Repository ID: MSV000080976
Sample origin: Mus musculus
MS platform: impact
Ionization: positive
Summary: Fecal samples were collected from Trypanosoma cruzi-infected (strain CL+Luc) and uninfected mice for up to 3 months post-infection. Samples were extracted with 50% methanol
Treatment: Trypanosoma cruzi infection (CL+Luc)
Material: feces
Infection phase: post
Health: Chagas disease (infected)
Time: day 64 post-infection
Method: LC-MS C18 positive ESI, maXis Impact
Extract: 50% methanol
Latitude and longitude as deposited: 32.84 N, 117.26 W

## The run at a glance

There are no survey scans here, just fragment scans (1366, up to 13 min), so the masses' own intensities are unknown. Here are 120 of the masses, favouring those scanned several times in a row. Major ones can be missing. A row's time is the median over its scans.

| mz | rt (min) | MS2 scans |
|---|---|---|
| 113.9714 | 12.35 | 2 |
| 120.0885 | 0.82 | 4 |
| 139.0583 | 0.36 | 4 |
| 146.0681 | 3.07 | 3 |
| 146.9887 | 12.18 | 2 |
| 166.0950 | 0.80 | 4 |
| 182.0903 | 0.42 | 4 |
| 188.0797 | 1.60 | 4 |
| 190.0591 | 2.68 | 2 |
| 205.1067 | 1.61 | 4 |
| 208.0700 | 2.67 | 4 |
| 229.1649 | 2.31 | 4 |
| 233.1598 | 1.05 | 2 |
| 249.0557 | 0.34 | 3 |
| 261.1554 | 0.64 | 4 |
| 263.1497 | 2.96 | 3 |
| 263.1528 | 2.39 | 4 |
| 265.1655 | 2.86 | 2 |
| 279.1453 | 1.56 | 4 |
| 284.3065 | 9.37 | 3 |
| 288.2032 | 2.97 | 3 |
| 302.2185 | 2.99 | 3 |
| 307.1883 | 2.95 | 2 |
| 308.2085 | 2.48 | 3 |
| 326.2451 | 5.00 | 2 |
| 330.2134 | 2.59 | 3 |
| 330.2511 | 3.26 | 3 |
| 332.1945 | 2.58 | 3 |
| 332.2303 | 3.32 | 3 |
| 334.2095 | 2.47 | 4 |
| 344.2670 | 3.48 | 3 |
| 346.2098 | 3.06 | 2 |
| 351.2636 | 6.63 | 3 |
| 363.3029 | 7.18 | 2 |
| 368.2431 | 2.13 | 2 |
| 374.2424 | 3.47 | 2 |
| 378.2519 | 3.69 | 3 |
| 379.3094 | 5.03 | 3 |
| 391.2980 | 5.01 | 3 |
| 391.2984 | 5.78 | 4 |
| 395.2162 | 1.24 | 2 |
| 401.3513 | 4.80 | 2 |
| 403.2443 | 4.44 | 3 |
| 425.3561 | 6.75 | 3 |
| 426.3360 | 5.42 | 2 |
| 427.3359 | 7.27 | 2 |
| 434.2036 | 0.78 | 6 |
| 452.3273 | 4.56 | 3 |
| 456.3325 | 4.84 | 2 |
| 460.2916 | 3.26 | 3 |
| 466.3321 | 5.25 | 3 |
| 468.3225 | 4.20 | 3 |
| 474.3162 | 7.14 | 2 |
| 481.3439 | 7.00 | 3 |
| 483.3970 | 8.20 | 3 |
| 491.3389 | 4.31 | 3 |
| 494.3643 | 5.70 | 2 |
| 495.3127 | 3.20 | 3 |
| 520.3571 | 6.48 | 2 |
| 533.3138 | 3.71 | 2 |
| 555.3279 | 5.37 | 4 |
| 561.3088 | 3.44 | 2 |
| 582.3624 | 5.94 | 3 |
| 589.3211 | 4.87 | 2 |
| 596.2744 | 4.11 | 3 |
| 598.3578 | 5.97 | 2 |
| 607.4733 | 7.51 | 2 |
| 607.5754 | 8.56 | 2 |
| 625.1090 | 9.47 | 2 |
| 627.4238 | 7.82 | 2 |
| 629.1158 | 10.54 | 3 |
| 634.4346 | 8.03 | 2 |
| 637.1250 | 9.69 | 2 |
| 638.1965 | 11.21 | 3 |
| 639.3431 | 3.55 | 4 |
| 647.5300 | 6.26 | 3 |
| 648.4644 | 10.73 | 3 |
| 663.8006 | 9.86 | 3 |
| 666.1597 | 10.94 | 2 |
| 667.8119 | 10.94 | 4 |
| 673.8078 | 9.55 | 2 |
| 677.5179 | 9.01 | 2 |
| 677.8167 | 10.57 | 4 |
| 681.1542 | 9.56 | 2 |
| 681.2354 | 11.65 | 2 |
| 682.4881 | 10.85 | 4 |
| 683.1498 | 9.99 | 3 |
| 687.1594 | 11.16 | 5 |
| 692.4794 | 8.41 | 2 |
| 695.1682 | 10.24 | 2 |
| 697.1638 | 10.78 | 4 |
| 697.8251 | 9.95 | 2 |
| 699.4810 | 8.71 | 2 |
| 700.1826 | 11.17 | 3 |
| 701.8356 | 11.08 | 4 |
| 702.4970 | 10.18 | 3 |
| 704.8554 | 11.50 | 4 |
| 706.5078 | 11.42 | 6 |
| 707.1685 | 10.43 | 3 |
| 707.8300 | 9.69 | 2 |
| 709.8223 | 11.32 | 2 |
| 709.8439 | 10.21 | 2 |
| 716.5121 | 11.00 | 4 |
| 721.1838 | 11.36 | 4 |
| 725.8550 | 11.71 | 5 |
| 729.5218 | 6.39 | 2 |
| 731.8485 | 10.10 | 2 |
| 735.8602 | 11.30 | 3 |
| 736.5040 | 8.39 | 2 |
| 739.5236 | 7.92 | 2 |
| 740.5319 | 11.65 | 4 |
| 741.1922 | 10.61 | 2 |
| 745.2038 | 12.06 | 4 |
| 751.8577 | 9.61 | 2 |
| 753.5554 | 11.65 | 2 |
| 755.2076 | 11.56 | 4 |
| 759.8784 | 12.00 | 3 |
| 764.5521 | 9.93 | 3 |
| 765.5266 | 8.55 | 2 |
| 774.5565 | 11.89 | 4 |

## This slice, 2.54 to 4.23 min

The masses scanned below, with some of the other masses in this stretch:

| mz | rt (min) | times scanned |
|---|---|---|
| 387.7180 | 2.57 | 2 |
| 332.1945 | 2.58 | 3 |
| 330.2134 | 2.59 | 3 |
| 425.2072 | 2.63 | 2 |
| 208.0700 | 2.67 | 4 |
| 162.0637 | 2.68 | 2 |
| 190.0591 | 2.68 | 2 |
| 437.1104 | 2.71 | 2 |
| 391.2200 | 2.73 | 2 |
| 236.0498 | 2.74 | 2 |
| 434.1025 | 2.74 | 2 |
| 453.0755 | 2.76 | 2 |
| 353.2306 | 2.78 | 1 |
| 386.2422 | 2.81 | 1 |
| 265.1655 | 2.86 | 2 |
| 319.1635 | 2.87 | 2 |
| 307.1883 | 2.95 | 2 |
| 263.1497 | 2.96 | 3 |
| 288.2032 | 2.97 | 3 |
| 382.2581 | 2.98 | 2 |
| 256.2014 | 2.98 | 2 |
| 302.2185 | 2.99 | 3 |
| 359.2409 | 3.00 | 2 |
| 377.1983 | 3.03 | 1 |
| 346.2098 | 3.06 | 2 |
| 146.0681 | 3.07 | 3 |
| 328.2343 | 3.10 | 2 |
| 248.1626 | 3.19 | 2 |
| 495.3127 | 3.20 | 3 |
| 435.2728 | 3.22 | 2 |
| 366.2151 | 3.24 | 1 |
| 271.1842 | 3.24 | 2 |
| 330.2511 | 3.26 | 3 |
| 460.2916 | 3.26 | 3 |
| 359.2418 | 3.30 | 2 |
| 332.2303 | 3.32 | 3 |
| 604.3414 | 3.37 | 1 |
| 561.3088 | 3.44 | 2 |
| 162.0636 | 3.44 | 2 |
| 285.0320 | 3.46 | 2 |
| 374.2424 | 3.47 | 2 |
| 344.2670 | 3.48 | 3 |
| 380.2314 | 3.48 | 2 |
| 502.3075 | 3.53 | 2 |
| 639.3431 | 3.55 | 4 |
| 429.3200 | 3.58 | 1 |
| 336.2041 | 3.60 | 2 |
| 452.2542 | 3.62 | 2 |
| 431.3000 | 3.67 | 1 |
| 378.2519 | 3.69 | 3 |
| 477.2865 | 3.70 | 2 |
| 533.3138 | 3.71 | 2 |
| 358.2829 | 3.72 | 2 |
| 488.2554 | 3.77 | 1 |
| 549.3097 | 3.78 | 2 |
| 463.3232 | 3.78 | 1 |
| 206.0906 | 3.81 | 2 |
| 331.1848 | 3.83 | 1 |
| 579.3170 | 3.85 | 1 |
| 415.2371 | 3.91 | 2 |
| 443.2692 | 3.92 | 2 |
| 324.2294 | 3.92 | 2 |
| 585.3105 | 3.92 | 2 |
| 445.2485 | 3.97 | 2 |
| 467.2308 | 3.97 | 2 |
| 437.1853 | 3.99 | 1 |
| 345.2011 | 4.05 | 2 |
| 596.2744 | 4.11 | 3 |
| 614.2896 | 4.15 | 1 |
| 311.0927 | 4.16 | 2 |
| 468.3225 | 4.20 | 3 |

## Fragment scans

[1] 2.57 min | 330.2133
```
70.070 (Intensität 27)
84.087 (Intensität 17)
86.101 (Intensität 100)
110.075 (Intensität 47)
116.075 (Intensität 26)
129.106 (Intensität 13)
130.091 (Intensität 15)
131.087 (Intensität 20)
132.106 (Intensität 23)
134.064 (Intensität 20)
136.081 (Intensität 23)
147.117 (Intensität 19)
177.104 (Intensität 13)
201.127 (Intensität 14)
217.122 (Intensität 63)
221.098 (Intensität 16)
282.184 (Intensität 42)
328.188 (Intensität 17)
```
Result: No confident formula. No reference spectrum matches.

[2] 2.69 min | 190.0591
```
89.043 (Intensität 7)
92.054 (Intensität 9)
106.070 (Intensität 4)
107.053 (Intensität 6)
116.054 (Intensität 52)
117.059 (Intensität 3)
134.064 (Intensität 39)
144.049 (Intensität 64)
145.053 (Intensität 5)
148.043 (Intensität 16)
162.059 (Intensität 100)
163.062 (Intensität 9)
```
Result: Likely aluminium adduct ion: AlC10H11O2+. (p = 0.58)

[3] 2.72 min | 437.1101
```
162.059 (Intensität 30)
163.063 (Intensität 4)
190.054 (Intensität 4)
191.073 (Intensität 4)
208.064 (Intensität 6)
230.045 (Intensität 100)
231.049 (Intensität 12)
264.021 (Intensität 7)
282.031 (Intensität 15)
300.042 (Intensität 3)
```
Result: No confident formula. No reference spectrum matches.

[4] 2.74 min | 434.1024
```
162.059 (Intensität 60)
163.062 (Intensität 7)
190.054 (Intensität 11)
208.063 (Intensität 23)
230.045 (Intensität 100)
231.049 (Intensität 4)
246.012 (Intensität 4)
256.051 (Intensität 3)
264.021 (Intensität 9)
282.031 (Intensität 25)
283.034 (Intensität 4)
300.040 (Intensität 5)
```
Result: Formula candidates: C19H20N3O7S+, score 0.22. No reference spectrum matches.

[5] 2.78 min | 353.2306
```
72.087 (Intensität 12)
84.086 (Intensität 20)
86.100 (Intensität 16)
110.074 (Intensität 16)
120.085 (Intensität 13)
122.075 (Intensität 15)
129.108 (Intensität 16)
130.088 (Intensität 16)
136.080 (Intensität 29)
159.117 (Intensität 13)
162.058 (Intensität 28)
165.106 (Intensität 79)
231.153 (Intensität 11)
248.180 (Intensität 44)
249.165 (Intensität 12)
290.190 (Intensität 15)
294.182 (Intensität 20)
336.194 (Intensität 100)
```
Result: Ion formula probably C18H34NaO5+. This spectrum alone may not be enough to confirm it. Much of the strong signal is not assigned to this ion.

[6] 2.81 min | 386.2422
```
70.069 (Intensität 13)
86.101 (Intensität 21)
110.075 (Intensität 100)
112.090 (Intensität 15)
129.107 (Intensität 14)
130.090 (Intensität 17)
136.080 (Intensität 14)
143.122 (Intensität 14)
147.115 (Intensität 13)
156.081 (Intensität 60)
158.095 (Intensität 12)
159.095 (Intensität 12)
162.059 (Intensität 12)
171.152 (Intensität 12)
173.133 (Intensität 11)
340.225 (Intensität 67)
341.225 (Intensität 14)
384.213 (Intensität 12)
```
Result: Ion formula probably C17H32N5O5+. Another ion of the same compound would help confirm this.

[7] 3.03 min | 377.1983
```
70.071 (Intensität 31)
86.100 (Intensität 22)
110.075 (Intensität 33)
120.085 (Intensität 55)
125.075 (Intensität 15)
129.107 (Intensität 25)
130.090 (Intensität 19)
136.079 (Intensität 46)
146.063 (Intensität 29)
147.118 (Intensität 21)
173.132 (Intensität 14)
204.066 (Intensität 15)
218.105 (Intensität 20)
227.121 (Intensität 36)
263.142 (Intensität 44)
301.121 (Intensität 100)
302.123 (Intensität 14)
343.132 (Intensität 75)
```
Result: No confident formula. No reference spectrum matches.

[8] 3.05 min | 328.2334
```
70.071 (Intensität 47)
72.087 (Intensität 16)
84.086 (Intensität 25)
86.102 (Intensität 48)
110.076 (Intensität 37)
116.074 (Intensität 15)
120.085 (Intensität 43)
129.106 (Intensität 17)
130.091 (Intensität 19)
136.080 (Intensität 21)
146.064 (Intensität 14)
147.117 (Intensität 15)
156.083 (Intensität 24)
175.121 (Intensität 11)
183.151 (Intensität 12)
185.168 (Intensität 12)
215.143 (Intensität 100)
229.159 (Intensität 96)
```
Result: Ion formula probably C14H34NO7+. This spectrum alone may not be enough to confirm it. Much of the strong signal is not assigned to this ion.

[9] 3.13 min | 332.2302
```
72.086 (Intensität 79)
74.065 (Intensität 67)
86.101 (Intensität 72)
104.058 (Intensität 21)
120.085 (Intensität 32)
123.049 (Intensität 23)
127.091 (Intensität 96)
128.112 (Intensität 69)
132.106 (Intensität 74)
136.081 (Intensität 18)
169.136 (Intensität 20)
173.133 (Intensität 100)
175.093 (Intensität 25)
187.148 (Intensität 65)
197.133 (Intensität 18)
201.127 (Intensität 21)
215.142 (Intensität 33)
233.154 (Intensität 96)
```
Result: No confident formula. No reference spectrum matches.

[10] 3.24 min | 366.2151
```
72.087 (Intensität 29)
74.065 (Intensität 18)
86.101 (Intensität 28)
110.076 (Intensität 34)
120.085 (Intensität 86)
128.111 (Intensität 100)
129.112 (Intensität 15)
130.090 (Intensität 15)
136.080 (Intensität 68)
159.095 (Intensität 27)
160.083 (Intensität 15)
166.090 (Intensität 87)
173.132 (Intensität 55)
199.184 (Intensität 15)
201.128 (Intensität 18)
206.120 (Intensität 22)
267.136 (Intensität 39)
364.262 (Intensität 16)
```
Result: No confident formula. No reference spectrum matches.

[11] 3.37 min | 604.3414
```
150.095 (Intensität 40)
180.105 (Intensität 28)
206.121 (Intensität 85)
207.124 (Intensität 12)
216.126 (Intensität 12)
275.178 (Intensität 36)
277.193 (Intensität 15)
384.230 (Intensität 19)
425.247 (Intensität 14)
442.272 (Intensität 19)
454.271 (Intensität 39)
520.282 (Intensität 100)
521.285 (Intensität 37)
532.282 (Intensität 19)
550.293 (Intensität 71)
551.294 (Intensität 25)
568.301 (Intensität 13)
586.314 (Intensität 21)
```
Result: Formula candidates: C32H50N3O6S+, score 0.10. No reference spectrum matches.

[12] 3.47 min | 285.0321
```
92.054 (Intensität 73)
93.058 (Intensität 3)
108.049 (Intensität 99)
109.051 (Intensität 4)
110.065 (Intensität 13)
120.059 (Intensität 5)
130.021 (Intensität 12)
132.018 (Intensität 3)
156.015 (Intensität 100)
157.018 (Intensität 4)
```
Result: Formula candidates: C7H14N2O6PS+, score 0.13. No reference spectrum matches.

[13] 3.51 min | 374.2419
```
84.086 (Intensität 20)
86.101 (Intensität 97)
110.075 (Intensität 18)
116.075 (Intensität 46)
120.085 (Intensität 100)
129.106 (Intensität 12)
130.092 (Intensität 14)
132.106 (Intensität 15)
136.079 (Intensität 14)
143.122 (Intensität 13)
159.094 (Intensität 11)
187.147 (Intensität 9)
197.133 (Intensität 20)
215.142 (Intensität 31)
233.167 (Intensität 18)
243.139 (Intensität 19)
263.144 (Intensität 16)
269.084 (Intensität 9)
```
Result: No confident formula. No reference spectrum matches.

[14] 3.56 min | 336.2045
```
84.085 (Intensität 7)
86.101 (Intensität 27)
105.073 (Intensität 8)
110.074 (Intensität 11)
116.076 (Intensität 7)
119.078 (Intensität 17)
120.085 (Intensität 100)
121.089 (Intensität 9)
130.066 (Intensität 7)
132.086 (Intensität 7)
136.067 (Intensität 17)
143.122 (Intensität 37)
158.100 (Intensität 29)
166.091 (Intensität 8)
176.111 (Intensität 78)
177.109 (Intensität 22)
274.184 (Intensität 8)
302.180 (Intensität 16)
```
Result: No confident formula. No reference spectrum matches.

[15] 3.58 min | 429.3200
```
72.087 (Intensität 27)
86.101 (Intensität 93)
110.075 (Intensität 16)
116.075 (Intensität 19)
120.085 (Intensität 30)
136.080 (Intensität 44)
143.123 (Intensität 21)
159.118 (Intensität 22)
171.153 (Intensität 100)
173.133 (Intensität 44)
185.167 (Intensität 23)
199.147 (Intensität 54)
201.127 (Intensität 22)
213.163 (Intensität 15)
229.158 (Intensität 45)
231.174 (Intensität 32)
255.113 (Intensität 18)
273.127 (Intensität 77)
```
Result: No confident formula. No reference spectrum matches.

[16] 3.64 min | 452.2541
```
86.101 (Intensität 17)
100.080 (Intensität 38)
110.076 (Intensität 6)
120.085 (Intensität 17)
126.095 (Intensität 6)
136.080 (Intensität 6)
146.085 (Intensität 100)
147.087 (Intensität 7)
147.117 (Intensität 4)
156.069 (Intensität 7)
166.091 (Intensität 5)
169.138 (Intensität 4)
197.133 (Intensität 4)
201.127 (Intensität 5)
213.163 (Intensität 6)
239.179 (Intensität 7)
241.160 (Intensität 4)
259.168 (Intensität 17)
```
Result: Ion formula probably C20H38NO10+. This spectrum alone may not be enough to confirm it. Much of the strong signal is not assigned to this ion.

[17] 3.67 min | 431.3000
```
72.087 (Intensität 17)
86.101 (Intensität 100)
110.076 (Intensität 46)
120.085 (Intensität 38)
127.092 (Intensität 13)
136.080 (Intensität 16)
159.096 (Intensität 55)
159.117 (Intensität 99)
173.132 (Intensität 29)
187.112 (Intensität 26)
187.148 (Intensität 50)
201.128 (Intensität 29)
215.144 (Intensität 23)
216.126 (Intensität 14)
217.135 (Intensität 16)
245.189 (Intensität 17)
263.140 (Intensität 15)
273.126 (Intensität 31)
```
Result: No confident formula. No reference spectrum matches.

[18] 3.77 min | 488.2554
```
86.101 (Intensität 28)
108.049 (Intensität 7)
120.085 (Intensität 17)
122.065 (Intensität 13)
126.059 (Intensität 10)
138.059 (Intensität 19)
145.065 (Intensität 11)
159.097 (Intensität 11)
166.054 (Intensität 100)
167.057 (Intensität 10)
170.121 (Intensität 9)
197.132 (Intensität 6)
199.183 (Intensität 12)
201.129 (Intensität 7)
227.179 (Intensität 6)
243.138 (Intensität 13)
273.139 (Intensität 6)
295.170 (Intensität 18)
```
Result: Ion formula probably C20H42NO10S+. This spectrum alone may not be enough to confirm it. (p = 0.64).
Peaks:
- m/z 108.049 C3H10NOS+
- m/z 120.085 C5H14NS+
- m/z 122.065 C4H12NOS+
- m/z 138.059 C4H12NO2S+
- m/z 145.065 C10H9O+
- m/z 166.054 C5H12NO3S+
- m/z 197.132 C15H17+
- m/z 201.129 C14H17O+
- m/z 227.179 C17H23+
- m/z 243.138 C16H19O2+

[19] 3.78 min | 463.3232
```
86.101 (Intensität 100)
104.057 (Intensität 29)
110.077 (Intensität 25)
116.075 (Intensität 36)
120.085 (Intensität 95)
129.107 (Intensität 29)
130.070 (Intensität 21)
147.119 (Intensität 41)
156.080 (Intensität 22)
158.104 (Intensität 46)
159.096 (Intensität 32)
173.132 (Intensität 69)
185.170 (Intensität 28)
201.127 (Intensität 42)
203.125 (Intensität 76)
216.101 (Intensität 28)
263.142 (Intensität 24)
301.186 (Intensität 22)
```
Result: No confident formula. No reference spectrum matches.

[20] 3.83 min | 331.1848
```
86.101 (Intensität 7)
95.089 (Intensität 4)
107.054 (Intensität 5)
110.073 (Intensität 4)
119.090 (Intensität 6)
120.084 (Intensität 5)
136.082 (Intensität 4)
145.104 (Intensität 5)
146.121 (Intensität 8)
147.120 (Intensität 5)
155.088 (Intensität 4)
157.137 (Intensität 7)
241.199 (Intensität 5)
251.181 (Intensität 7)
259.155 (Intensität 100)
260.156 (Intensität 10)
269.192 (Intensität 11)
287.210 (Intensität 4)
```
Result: Formula candidates: C19H27N2OS+, score 0.10. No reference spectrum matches.

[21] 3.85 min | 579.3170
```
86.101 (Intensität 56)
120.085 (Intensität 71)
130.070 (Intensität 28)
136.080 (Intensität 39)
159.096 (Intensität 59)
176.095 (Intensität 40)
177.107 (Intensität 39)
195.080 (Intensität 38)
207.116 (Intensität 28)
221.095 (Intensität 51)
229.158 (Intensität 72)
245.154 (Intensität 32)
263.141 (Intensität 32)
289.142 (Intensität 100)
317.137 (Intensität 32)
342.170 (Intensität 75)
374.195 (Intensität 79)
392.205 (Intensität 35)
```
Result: Ion formula probably C30H44N4NaO6+. Another ion of the same compound would help confirm this. (p = 0.69).
Peaks:
- m/z 195.080 C12H12NaO+
- m/z 374.195 C19H29NNaO5+

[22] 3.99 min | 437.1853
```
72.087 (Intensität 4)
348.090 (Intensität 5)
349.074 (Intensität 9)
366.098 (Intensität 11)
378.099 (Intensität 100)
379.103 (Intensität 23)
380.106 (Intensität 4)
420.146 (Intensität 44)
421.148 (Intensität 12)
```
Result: Formula candidates: C23H25N4O5+, score 0.25. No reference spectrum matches.

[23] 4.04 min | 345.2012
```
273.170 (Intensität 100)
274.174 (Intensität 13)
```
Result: Formula candidates: C20H29N2OS+, score 0.12. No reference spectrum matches.

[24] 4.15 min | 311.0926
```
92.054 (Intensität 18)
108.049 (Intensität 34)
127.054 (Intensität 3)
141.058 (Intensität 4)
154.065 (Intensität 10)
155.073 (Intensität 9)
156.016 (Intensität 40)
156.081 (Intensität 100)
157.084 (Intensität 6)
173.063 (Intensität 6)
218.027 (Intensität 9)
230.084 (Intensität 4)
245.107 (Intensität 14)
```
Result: No confident formula. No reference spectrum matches.

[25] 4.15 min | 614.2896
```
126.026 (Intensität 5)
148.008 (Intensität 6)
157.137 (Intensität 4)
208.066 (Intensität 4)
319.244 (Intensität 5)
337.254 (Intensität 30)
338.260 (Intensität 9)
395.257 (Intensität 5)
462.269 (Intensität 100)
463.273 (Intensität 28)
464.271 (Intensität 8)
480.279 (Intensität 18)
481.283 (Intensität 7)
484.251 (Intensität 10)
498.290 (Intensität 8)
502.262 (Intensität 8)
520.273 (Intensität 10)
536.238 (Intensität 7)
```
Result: Ion C26H49N2O10S2+, likely [M+NH4]+ of C26H45NO10S2; structure open. What was isolated is the M+1 isotope of that ion. (p = 0.72)

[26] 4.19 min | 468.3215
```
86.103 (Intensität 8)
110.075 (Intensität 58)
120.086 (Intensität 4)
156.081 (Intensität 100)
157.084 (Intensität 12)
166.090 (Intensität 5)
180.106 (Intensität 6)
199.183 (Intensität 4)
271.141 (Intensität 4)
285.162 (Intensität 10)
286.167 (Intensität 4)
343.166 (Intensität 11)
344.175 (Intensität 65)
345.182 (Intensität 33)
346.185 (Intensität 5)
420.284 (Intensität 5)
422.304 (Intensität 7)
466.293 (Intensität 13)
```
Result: Ion formula probably C28H42N3O3+. This scan alone may not settle the call. Much of the strong signal is not assigned to this ion.

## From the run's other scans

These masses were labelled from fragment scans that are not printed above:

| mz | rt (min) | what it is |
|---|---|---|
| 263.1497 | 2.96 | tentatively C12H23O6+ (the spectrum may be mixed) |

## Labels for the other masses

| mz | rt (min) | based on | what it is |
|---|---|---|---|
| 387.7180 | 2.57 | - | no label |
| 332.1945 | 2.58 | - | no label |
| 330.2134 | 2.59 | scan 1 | no label |
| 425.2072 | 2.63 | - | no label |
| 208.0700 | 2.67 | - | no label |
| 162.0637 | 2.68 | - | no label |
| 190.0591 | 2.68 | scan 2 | probably an aluminium adduct ion |
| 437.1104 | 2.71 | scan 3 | no label |
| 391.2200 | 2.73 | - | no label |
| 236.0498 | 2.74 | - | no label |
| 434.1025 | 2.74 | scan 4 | no label |
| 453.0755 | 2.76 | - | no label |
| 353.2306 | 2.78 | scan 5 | tentatively C18H34NaO5+ (the spectrum may be mixed) |
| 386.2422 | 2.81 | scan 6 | tentatively C17H32N5O5+ |
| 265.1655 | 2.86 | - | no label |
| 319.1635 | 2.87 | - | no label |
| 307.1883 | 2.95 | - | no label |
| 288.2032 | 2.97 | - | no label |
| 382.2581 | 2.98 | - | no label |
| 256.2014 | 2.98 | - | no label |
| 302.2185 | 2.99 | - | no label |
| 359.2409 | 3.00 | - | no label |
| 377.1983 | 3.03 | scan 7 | no label |
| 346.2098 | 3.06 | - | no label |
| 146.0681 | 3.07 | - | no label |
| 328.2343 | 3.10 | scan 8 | tentatively C14H34NO7+ (the spectrum may be mixed) |
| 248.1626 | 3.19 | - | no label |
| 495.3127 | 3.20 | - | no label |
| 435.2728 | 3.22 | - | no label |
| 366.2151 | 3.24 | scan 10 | no label |
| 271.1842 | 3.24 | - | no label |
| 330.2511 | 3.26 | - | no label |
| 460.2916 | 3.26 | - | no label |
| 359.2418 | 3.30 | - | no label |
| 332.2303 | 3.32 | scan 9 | no label |
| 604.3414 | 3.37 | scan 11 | no label |
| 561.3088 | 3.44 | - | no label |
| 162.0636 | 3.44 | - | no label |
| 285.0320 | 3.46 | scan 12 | no label |
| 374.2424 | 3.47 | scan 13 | no label |
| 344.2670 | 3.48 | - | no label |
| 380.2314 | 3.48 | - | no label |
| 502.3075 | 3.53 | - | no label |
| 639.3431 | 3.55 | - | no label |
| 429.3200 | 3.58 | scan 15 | no label |
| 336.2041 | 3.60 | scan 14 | no label |
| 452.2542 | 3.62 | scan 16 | tentatively C20H38NO10+ (the spectrum may be mixed) |
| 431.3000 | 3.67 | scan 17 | no label |
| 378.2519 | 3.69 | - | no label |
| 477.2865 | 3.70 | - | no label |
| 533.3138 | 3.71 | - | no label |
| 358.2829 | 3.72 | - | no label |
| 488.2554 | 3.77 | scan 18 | tentatively C20H42NO10S+ |
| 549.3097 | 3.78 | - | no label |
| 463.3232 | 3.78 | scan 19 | no label |
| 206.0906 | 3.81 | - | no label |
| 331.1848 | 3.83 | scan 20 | no label |
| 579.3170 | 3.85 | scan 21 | tentatively C30H44N4NaO6+ |
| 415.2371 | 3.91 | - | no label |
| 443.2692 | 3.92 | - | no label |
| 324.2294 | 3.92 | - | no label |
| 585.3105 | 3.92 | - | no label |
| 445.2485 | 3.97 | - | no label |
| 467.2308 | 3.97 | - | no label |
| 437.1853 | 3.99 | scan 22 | no label |
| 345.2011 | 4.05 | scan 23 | no label |
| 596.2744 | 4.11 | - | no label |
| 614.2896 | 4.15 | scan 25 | perhaps an isotope peak of C26H49N2O10S2+ |
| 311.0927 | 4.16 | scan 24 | no label |
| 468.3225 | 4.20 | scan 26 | tentatively C28H42N3O3+ (the spectrum may be mixed) |